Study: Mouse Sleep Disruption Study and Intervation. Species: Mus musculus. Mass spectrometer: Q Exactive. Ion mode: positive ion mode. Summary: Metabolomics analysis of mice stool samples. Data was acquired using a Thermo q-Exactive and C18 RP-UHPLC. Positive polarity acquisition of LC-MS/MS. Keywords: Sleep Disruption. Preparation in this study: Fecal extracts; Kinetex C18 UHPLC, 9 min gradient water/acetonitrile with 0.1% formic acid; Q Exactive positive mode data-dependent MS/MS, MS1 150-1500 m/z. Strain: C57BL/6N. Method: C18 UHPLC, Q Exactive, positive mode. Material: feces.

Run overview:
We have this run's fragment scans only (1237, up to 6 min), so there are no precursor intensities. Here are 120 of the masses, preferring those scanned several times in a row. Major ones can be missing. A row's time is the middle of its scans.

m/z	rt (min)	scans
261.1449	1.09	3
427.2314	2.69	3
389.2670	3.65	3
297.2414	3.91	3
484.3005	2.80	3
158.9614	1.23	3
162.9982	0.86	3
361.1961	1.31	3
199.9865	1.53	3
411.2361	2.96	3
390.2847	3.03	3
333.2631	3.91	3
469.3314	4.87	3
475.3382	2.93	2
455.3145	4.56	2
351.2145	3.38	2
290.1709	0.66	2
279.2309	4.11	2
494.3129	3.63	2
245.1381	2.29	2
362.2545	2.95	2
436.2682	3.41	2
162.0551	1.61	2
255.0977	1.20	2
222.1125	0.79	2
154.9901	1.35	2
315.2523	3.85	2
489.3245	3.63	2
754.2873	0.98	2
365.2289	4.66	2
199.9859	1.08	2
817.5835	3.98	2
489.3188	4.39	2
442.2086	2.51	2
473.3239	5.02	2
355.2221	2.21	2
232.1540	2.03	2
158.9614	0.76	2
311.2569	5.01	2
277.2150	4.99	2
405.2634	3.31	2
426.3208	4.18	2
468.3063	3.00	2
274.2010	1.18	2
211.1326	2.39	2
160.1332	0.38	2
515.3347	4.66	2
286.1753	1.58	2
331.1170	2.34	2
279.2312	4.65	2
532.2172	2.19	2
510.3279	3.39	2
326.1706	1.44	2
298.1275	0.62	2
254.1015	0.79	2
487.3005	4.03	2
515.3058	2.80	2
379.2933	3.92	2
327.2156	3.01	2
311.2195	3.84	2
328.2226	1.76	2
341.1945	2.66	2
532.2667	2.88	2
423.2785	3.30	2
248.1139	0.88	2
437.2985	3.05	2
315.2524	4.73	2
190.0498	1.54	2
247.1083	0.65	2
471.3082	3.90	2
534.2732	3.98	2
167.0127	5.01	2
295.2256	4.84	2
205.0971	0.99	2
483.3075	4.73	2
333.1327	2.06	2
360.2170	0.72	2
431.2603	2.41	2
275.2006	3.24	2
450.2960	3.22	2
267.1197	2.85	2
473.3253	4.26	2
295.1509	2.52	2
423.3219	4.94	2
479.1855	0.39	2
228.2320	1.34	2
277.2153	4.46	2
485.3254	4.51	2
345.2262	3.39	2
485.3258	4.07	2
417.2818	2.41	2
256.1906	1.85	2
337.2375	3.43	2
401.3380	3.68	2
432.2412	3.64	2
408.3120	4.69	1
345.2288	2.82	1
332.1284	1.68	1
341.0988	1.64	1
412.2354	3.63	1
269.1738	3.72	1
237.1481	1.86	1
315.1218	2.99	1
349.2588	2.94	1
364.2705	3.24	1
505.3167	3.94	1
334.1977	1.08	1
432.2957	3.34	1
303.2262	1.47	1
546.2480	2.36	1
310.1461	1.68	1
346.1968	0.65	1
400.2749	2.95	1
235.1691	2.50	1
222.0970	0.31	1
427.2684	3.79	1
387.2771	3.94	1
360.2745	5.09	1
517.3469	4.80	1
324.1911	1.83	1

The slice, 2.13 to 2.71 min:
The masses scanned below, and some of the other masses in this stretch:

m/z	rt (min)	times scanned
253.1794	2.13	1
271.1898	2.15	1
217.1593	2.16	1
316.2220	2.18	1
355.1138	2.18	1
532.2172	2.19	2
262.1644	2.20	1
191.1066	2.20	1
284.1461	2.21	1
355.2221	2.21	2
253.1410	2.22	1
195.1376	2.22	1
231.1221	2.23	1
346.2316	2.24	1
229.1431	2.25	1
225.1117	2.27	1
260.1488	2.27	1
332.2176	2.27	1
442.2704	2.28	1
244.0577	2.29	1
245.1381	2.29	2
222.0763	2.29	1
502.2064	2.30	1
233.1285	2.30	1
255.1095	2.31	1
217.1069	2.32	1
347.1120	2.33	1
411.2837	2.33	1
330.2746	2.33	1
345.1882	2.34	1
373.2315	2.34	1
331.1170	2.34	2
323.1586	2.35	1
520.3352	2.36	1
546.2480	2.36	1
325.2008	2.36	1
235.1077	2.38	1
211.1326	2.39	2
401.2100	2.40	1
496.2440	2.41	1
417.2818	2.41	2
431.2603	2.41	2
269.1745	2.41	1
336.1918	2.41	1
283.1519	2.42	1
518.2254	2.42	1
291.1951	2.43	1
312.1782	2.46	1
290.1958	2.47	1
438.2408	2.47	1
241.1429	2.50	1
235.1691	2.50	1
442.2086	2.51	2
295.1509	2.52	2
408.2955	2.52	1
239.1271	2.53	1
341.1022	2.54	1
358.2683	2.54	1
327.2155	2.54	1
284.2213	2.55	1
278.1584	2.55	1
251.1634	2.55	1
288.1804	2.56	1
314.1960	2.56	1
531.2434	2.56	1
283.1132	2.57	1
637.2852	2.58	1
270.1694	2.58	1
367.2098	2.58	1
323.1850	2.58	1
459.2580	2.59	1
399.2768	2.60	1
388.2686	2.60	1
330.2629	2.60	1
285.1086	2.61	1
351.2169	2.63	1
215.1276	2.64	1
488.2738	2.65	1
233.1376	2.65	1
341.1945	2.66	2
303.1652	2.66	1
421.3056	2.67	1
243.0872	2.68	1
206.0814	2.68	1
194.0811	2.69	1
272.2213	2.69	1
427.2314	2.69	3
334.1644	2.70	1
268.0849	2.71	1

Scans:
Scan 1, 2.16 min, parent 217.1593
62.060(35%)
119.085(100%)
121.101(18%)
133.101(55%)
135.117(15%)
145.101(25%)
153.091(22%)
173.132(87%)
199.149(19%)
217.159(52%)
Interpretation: Ion formula C15H21O+; adduct and structure open.
Assigned peaks:
m/z 119.085 C9H11+ loss of C6H10O
m/z 135.117 C10H15+ loss of C5H6O
m/z 145.101 C11H13+ loss of C4H8O
m/z 173.132 C13H17+ loss of C2H4O
m/z 199.149 C15H19+ loss of H2O
m/z 217.159 C15H21O+ precursor

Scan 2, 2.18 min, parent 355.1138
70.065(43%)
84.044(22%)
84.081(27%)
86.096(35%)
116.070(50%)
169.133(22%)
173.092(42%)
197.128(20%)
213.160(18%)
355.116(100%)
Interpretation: By mass alone: 116.070 C5H10NO2+, 86.096 C5H12N+, 84.081 C5H10N+, 84.044 C4H6NO+, 70.065 C4H8N+. Ranked ion formulas (unconfirmed): C16H23N2O3S2+, score 0.19. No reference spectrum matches.

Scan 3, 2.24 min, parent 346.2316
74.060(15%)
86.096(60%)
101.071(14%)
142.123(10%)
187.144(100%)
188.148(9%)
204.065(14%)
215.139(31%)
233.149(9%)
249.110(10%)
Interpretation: C16H32N3O5+; most likely C16H31N3O5 as [M+H]+. No structure assigned. A better scan would help confirm this.
Assigned peaks:
m/z 74.060 C3H8NO+
m/z 86.096 C5H12N+
m/z 101.071 C4H9N2O+
m/z 142.123 C8H16NO+
m/z 187.144 C9H19N2O2+ loss of C7H13NO3
m/z 215.139 C10H19N2O3+ loss of C6H13NO2
m/z 233.149 C10H21N2O4+ loss of C6H11NO

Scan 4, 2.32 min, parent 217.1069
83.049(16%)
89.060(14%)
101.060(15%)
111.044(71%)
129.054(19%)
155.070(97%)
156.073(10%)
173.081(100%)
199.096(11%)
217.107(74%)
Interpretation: Ion formula C10H17O5+; adduct and structure open.
Assigned peaks:
m/z 83.049 C5H7O+ loss of C5H10O4
m/z 89.060 C4H9O2+ loss of C6H8O3
m/z 101.060 C5H9O2+ loss of C5H8O3
m/z 111.044 C6H7O2+ loss of C4H10O3
m/z 129.054 C6H9O3+ loss of C4H8O2
m/z 155.070 C8H11O3+ loss of C2H6O2
m/z 173.081 C8H13O4+ loss of C2H4O
m/z 199.096 C10H15O4+ loss of H2O
m/z 217.107 C10H17O5+ precursor

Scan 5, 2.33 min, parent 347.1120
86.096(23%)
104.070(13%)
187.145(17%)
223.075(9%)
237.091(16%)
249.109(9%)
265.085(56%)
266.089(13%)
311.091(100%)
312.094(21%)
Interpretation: Precursor loses 2 H2O to 311.091. By mass alone: 104.070 C4H10NO2+, 86.096 C5H12N+. Formula: undetermined. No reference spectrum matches.

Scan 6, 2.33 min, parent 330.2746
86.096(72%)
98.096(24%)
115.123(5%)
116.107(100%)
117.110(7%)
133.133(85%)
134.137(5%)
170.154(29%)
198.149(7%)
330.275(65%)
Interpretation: C17H36N3O3+; most likely C17H35N3O3 as [M+H]+. No structure assigned. Likely class: Carboxylic acids and derivatives.
Assigned peaks:
m/z 86.096 C5H12N+
m/z 98.096 C6H12N+
m/z 115.123 C6H15N2+
m/z 116.107 C6H14NO+
m/z 133.133 C6H17N2O+ loss of C11H19NO2
m/z 170.154 C10H20NO+ loss of C7H16N2O2
m/z 198.149 C11H20NO2+ loss of C6H16N2O
m/z 330.275 C17H36N3O3+ precursor

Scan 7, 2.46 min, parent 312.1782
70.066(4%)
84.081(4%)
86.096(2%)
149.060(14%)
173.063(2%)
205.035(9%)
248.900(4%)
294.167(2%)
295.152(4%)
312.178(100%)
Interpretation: C14H27NNaO5+; most likely C14H27NO5 as [M+Na]+. No structure assigned. Another ion of the same compound would help confirm this.
Assigned peaks:
m/z 70.066 C4H8N+
m/z 84.081 C5H10N+
m/z 86.096 C5H12N+
m/z 149.060 C9H9O2+
m/z 294.167 C14H25NNaO4+ loss of H2O
m/z 295.152 C14H24NaO5+ loss of NH3
m/z 312.178 C14H27NNaO5+ precursor

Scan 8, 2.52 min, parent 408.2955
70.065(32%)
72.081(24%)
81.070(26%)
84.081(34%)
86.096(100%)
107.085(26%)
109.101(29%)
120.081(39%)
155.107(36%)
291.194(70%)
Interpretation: Ranked ion formulas (unconfirmed): C20H42NO7+, score 0.63. If C20H42NO7+: assigned product ions: 291.194 C18H27O3+, 155.107 C9H15O2+, 109.101 C8H13+, 107.085 C8H11+, 81.070 C6H9+. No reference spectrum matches.

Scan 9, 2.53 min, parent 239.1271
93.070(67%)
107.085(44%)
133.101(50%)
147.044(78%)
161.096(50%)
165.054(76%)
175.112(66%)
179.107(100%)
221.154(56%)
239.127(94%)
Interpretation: C13H19O4+; most likely C13H18O4 as [M+H]+. No structure assigned.
Assigned peaks:
m/z 93.070 C7H9+ loss of C6H10O4
m/z 107.085 C8H11+ loss of C5H8O4
m/z 161.096 C11H13O+ loss of C2H6O3
m/z 165.054 C9H9O3+ loss of C4H10O
m/z 175.112 C12H15O+ loss of CH2O2 + H2O
m/z 179.107 C11H15O2+ loss of C2H4O2
m/z 239.127 C13H19O4+ precursor

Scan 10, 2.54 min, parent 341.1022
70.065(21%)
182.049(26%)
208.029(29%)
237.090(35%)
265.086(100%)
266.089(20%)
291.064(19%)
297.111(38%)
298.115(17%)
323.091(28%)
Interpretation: Precursor loses H2O to 323.091, CO2 to 297.111. By mass alone: 70.065 C4H8N+. Formula: undetermined. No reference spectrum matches.

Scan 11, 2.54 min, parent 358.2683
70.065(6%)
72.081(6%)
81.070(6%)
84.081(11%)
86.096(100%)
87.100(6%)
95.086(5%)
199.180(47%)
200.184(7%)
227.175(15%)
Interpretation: C18H36N3O4+; most likely C18H35N3O4 as [M+H]+. No structure assigned.
Ranked candidates for C18H35N3O4 [M+H]+:
Leu-leu-leu, CC(C)CC(N)C(=O)NC(CC(C)C)C(=O)NC(CC(C)C)C(=O)O 0.15
Ile-Ile-Ile, CCC(C)C(N)C(=O)NC(C(=O)NC(C(=O)O)C(C)CC)C(C)CC 0.04
none of these 0.81
Assigned peaks:
m/z 70.065 C4H8N+
m/z 72.081 C4H10N+
m/z 81.070 C6H9+
m/z 84.081 C5H10N+
m/z 86.096 C5H12N+
m/z 95.086 C7H11+
m/z 199.180 C11H23N2O+ loss of C7H13NO3
m/z 227.175 C12H23N2O2+ loss of C6H13NO2

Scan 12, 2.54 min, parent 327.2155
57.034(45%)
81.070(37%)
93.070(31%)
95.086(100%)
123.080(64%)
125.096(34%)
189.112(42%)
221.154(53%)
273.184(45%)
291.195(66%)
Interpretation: C18H31O5+; most likely C18H30O5 as [M+H]+. No structure assigned.
Assigned peaks:
m/z 57.034 C3H5O+
m/z 81.070 C6H9+
m/z 93.070 C7H9+
m/z 95.086 C7H11+
m/z 123.080 C8H11O+
m/z 125.096 C8H13O+
m/z 189.112 C9H17O4+ loss of C9H14O
m/z 221.154 C14H21O2+ loss of C4H10O3
m/z 273.184 C18H25O2+ loss of 3 H2O
m/z 291.195 C18H27O3+ loss of 2 H2O

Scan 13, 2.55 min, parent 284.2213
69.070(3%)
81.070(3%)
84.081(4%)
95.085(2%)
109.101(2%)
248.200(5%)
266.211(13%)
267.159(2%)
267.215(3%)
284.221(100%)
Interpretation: C16H30NO3+; most likely C16H29NO3 as [M+H]+. No structure assigned.
Assigned peaks:
m/z 69.070 C5H9+
m/z 81.070 C6H9+
m/z 84.081 C5H10N+
m/z 95.085 C7H11+ loss of C9H19NO3
m/z 109.101 C8H13+ loss of C8H17NO3
m/z 248.200 C16H26NO+ loss of 2 H2O
m/z 266.211 C16H28NO2+ loss of H2O
m/z 284.221 C16H30NO3+ precursor

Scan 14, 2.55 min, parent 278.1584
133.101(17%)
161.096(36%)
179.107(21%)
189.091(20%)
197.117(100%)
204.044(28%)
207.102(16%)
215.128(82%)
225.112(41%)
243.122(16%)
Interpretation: C12H24NO6+; most likely C12H20O6 as [M+NH4]+. No structure assigned.
Ranked candidates for C12H20O6 [M+NH4]+:
O=C(O)CCCCCCCC(=O)CC(O)C(=O)O (in silico) 0.14
8-[(2S,4S)-2,4-dihydroxy-3-oxooxolan-2-yl]octanoic acid, O=C(O)CCCCCCCC1(O)OCC(O)C1=O 0.09
none of these 0.77
Assigned peaks:
m/z 161.096 C11H13O+
m/z 179.107 C11H15O2+
m/z 189.091 C12H13O2+
m/z 197.117 C11H17O3+
m/z 207.102 C12H15O3+
m/z 215.128 C11H19O4+ loss of CH5NO2
m/z 225.112 C12H17O4+ loss of 2 H2O + NH3
m/z 243.122 C12H19O5+ loss of H2O + NH3

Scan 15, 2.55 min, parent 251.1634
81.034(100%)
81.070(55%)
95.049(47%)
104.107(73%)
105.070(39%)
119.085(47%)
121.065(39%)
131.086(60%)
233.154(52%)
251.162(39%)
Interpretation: Ion formula C15H23O3+; adduct and structure open.
Ranked candidates for C15H22O3 [M+H]+:
11-(furan-2-yl)undec-9-enoic acid, O=C(O)CCCCCCCC=CCc1ccco1 0.19
none of these 0.81
Assigned peaks:
m/z 81.034 C5H5O+ loss of C10H18O2
m/z 81.070 C6H9+ loss of C9H14O3
m/z 95.049 C6H7O+ loss of C9H16O2
m/z 105.070 C8H9+ loss of C7H14O3
m/z 119.085 C9H11+ loss of C6H12O3
m/z 121.065 C8H9O+ loss of C7H14O2
m/z 131.086 C10H11+ loss of C5H12O3
m/z 233.154 C15H21O2+ loss of H2O
m/z 251.162 C15H23O3+ precursor

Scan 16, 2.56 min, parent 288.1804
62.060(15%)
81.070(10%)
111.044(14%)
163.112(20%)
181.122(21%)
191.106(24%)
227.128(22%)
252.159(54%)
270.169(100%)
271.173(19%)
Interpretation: Ion formula C14H26NO5+; adduct and structure open.
Assigned peaks:
m/z 62.060 C2H8NO+
m/z 81.070 C6H9+
m/z 111.044 C6H7O2+ loss of C8H19NO3
m/z 163.112 C11H15O+
m/z 181.122 C11H17O2+ loss of C3H9NO3
m/z 191.106 C12H15O2+
m/z 227.128 C12H19O4+ loss of C2H7NO
m/z 252.159 C14H22NO3+ loss of 2 H2O
m/z 270.169 C14H24NO4+ loss of H2O

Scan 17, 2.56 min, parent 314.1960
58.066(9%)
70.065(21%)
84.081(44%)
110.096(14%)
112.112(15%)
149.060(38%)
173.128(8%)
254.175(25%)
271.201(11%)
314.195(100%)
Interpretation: Precursor loses C2H4O2 to 254.175. Ranked ion formulas (unconfirmed): C16H28NO5+, score 0.80. Top candidate: [M+H]+ of C16H27NO5. If C16H28NO5+: peaks explained: 254.175 C14H24NO3+, 149.060 C9H9O2+, 112.112 C7H14N+, 110.096 C7H12N+, 84.081 C5H10N+, 70.065 C4H8N+, 58.066 C3H8N+. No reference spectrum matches.

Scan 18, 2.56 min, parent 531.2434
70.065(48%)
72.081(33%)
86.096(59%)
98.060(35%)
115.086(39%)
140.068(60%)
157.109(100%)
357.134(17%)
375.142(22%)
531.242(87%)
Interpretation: Tentative composition C26H35N4O8+.
Assigned peaks:
m/z 70.065 C4H8N+
m/z 72.081 C4H10N+
m/z 86.096 C5H12N+
m/z 98.060 C5H8NO+
m/z 115.086 C5H11N2O+
m/z 157.109 C6H13N4O+
m/z 357.134 C20H21O6+ loss of C6H14N4O2
m/z 375.142 C20H23O7+ loss of C6H12N4O
m/z 531.242 C26H35N4O8+ precursor

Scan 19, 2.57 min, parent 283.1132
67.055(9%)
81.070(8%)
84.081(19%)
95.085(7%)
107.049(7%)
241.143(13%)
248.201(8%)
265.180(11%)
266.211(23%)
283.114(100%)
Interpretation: Appears at about the same time as scan 14, and together they fit one molecule, C12H20O6, as [M+NH4]+ there and [M+Na]+ here. Without that clue: By mass alone: 95.085 C7H11+, 84.081 C5H10N+, 81.070 C6H9+, 67.055 C5H7+. Formula: undetermined. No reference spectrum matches.

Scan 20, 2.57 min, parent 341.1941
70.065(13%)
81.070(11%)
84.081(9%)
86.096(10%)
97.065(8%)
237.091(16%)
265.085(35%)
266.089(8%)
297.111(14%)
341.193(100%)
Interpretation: By mass alone: 86.096 C5H12N+, 84.081 C5H10N+, 81.070 C6H9+, 70.065 C4H8N+. Formula: undetermined. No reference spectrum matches.

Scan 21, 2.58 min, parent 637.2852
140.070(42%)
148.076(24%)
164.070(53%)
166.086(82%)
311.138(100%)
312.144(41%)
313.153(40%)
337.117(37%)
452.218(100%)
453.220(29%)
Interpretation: C33H41N4O9+; most likely C33H40N4O9 as [M+H]+. No structure assigned.
Ranked candidates for C33H40N4O9 [M+H]+:
CC1=C(CCC(=O)O)C(=Cc2[nH]c(CC3NC(=O)C(C(O)CO)=C3C)c(C)c2CCC(=O)O)N=C1C=C1NC(=O)C(C)=C1CCO (in silico) 0.06
Cc1c(C=O)[nH]c(Cc2[nH]c3c(c2C)C(=O)C(C(=O)O)C3c2[nH]c(CC3NC(=O)C(CO)C3C)c(C)c2CCC(=O)O)c1CCO (in silico) 0.04
none of these 0.90
Assigned peaks:
m/z 140.070 C7H10NO2+
m/z 148.076 C9H10NO+
m/z 164.070 C9H10NO2+
m/z 166.086 C9H12NO2+
m/z 311.138 C18H19N2O3+
m/z 313.153 C18H21N2O3+
m/z 337.117 C19H17N2O4+
m/z 452.218 C25H30N3O5+ loss of C8H11NO4

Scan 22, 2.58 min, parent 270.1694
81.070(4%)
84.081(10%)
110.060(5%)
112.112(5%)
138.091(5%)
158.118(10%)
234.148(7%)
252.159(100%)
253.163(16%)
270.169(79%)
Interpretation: Ion formula C14H24NO4+; adduct and structure open.
Assigned peaks:
m/z 81.070 C6H9+ loss of C8H15NO4
m/z 84.081 C5H10N+ loss of C9H14O4
m/z 110.060 C6H8NO+ loss of C8H16O3
m/z 112.112 C7H14N+ loss of C7H10O4
m/z 138.091 C8H12NO+ loss of C6H12O3
m/z 158.118 C8H16NO2+ loss of C6H8O2
m/z 234.148 C14H20NO2+ loss of 2 H2O
m/z 252.159 C14H22NO3+ loss of H2O
m/z 270.169 C14H24NO4+ precursor

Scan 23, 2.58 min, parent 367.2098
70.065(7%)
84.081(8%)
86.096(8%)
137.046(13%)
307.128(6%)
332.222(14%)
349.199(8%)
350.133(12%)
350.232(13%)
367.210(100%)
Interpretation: Precursor loses H2O to 349.199. By mass alone: 86.096 C5H12N+, 84.081 C5H10N+, 70.065 C4H8N+. Formula: undetermined. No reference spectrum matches.

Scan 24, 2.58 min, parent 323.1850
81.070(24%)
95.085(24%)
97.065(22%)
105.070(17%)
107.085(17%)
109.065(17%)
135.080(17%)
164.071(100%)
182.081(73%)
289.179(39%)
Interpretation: By mass alone: 107.085 C8H11+, 105.070 C8H9+, 95.085 C7H11+, 81.070 C6H9+. Formula: undetermined. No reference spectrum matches.

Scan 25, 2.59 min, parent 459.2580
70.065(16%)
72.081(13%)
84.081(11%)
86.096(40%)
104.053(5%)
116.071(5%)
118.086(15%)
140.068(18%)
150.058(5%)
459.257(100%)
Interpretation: By mass alone: 118.086 C5H12NO2+, 116.071 C5H10NO2+, 86.096 C5H12N+, 84.081 C5H10N+, 72.081 C4H10N+, 70.065 C4H8N+. Formula: undetermined. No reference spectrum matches.

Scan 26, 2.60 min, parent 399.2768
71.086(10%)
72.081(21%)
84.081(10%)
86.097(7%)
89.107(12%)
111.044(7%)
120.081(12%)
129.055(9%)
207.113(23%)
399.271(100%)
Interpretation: By mass alone: 120.081 C8H10N+, 89.107 C4H13N2+, 86.097 C5H12N+, 84.081 C5H10N+, 72.081 C4H10N+, 71.086 C5H11+. Formula: undetermined. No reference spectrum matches.

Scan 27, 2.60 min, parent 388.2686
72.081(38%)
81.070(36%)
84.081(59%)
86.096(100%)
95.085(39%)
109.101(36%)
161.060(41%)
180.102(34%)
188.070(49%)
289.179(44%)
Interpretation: By mass alone: 109.101 C8H13+, 95.085 C7H11+, 86.096 C5H12N+, 84.081 C5H10N+, 81.070 C6H9+, 72.081 C4H10N+. Formula: undetermined. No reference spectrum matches.

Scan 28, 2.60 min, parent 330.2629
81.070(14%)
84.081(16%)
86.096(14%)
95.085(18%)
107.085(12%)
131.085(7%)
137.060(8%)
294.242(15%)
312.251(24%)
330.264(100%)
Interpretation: C18H36NO4+; most likely C18H35NO4 as [M+H]+. No structure assigned.
Assigned peaks:
m/z 81.070 C6H9+
m/z 84.081 C5H10N+
m/z 86.096 C5H12N+
m/z 95.085 C7H11+
m/z 107.085 C8H11+
m/z 131.085 C10H11+
m/z 137.060 C8H9O2+
m/z 294.242 C18H32NO2+ loss of 2 H2O
m/z 312.251 C18H34NO3+ loss of H2O
m/z 330.264 C18H36NO4+ precursor

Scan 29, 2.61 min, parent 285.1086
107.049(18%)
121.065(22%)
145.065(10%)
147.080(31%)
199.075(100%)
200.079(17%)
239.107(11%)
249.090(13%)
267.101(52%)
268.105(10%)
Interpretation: Ranked ion formulas (unconfirmed): C15H18NaO4+, score 0.23. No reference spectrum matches.

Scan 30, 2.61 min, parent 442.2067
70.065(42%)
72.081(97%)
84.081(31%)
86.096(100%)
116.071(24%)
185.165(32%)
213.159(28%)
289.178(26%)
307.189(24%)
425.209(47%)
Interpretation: By mass alone: 116.071 C5H10NO2+, 86.096 C5H12N+, 84.081 C5H10N+, 72.081 C4H10N+, 70.065 C4H8N+. Formula: undetermined. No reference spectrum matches.

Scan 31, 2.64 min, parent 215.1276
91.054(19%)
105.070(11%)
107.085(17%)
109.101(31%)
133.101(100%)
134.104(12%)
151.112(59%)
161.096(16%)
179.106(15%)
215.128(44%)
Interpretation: [M+H]+ of C11H18O4. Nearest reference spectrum 2-Undecenedioic acid, O=C(O)C=CCCCCCCCC(=O)O; the fit is partial, so an isomer is as likely. Lipid shorthand: FA 11:2;O2. Class: Lipids and lipid-like molecules > Fatty Acyls.
Assigned peaks:
m/z 91.054 C7H7+
m/z 105.070 C8H9+
m/z 107.085 C8H11+ loss of C3H8O4
m/z 109.101 C8H13+ loss of C3H6O4
m/z 151.112 C10H15O+ loss of CH2O2 + H2O
m/z 215.128 C11H19O4+ precursor

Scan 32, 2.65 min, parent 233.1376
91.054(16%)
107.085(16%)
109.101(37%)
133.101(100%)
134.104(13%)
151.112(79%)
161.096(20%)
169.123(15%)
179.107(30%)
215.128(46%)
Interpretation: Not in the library, but it fragments like Hydroxysebacic acid (O=C(O)CCCCCCC(O)CC(=O)O) offset by +14.0157 = +CH2. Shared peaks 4, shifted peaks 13. That gives C11H20O5 ([M+H]+). The formula is firmer than the structure.
Assigned peaks:
m/z 91.054 C7H7+
m/z 107.085 C8H11+
m/z 109.101 C8H13+ loss of C3H8O5
m/z 151.112 C10H15O+
m/z 161.096 C11H13O+
m/z 169.123 C10H17O2+ loss of CH2O2 + H2O
m/z 179.107 C11H15O2+ loss of 3 H2O
m/z 215.128 C11H19O4+ loss of H2O

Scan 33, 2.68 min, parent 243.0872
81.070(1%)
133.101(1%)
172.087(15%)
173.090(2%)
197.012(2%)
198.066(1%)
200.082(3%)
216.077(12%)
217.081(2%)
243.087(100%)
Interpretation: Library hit: lumichrome; C12H10N4O2; [M+H]+; Cc1cc2nc3[nH]c(=O)[nH]c(=O)c3nc2cc1C. Class: Organoheterocyclic compounds / Pteridines and derivatives.
Assigned peaks:
m/z 172.087 C10H10N3+ loss of C2HNO2
m/z 198.066 C11H8N3O+ loss of CH3NO
m/z 200.082 C11H10N3O+ loss of HNCO
m/z 216.077 C11H10N3O2+ loss of HCN
m/z 243.087 C12H11N4O2+ precursor

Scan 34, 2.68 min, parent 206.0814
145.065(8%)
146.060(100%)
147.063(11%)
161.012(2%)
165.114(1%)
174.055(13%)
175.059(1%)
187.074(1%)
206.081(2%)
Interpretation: C11H12NO3+; most likely C11H11NO3 as [M+H]+. No structure assigned.
Ranked candidates for C11H11NO3 [M+H]+:
Methyl oxindole-3-acetate, COC(=O)CC1C(=O)Nc2ccccc21 0.40
none of these 0.60
Assigned peaks:
m/z 145.065 C10H9O+ loss of CH3NO2
m/z 146.060 C9H8NO+ loss of C2H4O2
m/z 174.055 C10H8NO2+ loss of CH4O
m/z 206.081 C11H12NO3+ precursor

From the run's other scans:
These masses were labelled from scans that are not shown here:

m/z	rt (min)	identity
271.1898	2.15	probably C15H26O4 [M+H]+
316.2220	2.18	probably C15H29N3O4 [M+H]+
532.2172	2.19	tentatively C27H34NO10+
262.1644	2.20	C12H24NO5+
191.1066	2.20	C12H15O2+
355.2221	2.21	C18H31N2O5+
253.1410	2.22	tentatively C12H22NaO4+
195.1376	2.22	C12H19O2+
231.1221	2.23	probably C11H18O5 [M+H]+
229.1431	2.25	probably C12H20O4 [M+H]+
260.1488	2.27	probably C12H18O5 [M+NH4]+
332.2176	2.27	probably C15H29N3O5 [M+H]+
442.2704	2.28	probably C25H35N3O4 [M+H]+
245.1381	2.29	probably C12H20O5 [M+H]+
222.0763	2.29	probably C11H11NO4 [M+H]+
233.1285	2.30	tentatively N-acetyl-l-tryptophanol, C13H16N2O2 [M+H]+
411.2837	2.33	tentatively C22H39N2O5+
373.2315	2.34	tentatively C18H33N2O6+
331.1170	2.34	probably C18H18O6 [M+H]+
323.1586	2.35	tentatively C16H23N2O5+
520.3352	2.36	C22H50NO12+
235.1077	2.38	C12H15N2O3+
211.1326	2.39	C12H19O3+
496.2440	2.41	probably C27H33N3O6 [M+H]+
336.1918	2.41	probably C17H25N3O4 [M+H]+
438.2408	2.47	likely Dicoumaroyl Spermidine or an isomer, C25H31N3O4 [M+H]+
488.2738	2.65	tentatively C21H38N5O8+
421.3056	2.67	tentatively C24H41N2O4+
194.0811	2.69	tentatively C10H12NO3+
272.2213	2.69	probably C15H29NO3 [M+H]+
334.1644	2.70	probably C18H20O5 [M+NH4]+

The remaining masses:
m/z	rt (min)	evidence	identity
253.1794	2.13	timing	probably [M+H-H2O]+ of the molecule that gives 271.1898 (C15H26O4)
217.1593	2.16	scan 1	C15H21O+
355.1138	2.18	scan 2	unknown
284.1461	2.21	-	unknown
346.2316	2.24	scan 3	probably C16H31N3O5 [M+H]+
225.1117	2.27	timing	probably [M+H-H2O]+ of the molecule that gives 260.1488 (C12H18O5)
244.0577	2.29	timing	probably [M+Na]+ of the molecule that gives 222.0763 (C11H11NO4)
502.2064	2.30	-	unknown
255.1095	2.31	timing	probably [M+Na]+ of the molecule that gives 233.1285 (tentatively N-acetyl-l-tryptophanol)
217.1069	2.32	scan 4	C10H17O5+
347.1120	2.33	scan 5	unknown
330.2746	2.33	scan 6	probably C17H35N3O3 [M+H]+
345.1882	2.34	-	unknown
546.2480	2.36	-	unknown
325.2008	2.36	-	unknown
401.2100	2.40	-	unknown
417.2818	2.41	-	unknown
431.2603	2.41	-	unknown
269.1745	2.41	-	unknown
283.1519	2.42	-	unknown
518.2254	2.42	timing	probably [M+Na]+ of the molecule that gives 496.2440 (C27H33N3O6)
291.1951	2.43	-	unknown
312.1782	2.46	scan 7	probably C14H27NO5 [M+Na]+
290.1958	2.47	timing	probably [M+H]+ of the molecule that gives 312.1782 (C14H27NO5)
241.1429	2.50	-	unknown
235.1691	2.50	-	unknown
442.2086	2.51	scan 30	unknown
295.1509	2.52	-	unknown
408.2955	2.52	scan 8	unknown
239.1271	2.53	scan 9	probably C13H18O4 [M+H]+
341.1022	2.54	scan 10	unknown
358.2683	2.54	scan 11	probably C18H35N3O4 [M+H]+
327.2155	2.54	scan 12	probably C18H30O5 [M+H]+
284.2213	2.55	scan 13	probably C16H29NO3 [M+H]+
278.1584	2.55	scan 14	probably C12H20O6 [M+NH4]+
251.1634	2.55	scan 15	C15H23O3+
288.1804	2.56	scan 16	C14H26NO5+
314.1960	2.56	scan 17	unknown
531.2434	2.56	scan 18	tentatively C26H35N4O8+
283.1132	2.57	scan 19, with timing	probably [M+Na]+ of the molecule that gives 278.1584 (C12H20O6)
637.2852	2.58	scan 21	probably C33H40N4O9 [M+H]+
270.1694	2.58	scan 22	C14H24NO4+
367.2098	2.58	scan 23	unknown
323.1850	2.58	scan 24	unknown
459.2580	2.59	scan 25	unknown
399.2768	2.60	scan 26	unknown
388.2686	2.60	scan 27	unknown
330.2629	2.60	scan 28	probably C18H35NO4 [M+H]+
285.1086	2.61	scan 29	unknown
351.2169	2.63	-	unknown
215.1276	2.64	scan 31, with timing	tentatively 2-Undecenedioic acid or an isomer, C11H18O4 [M+H]+, though it may just be [M+H-H2O]+ of the molecule that gives 233.1376 (C11H20O5)
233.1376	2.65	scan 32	probably C11H20O5 [M+H]+
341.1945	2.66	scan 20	unknown
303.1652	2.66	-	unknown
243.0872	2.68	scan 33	putatively lumichrome, C12H10N4O2 [M+H]+
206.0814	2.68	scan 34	probably C11H11NO3 [M+H]+
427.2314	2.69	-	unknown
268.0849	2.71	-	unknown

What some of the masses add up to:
- At 2.15 min, 2 masses probably come from one molecule, C15H26O4: 271.1898 [M+H]+ and 253.1794 [M+H-H2O]+.
- At 2.27 min, 2 masses probably come from one molecule, C12H18O5: 260.1488 [M+NH4]+ and 225.1117 [M+H-H2O]+.
- At 2.29 min, 2 masses probably come from one molecule, C11H11NO4: 222.0763 [M+H]+ and 244.0577 [M+Na]+.
- At 2.30 min, 2 masses probably come from one molecule, tentatively N-acetyl-l-tryptophanol (C13H16N2O2): 233.1285 [M+H]+ and 255.1095 [M+Na]+.
- At 2.41 min, 2 masses probably come from one molecule, C27H33N3O6: 496.2440 [M+H]+ and 518.2254 [M+Na]+.
- At 2.46 min, 2 masses probably come from one molecule, C14H27NO5: 312.1782 [M+Na]+ and 290.1958 [M+H]+.
- At 2.55 min, 2 masses probably come from one molecule, C12H20O6: 278.1584 [M+NH4]+ and 283.1132 [M+Na]+.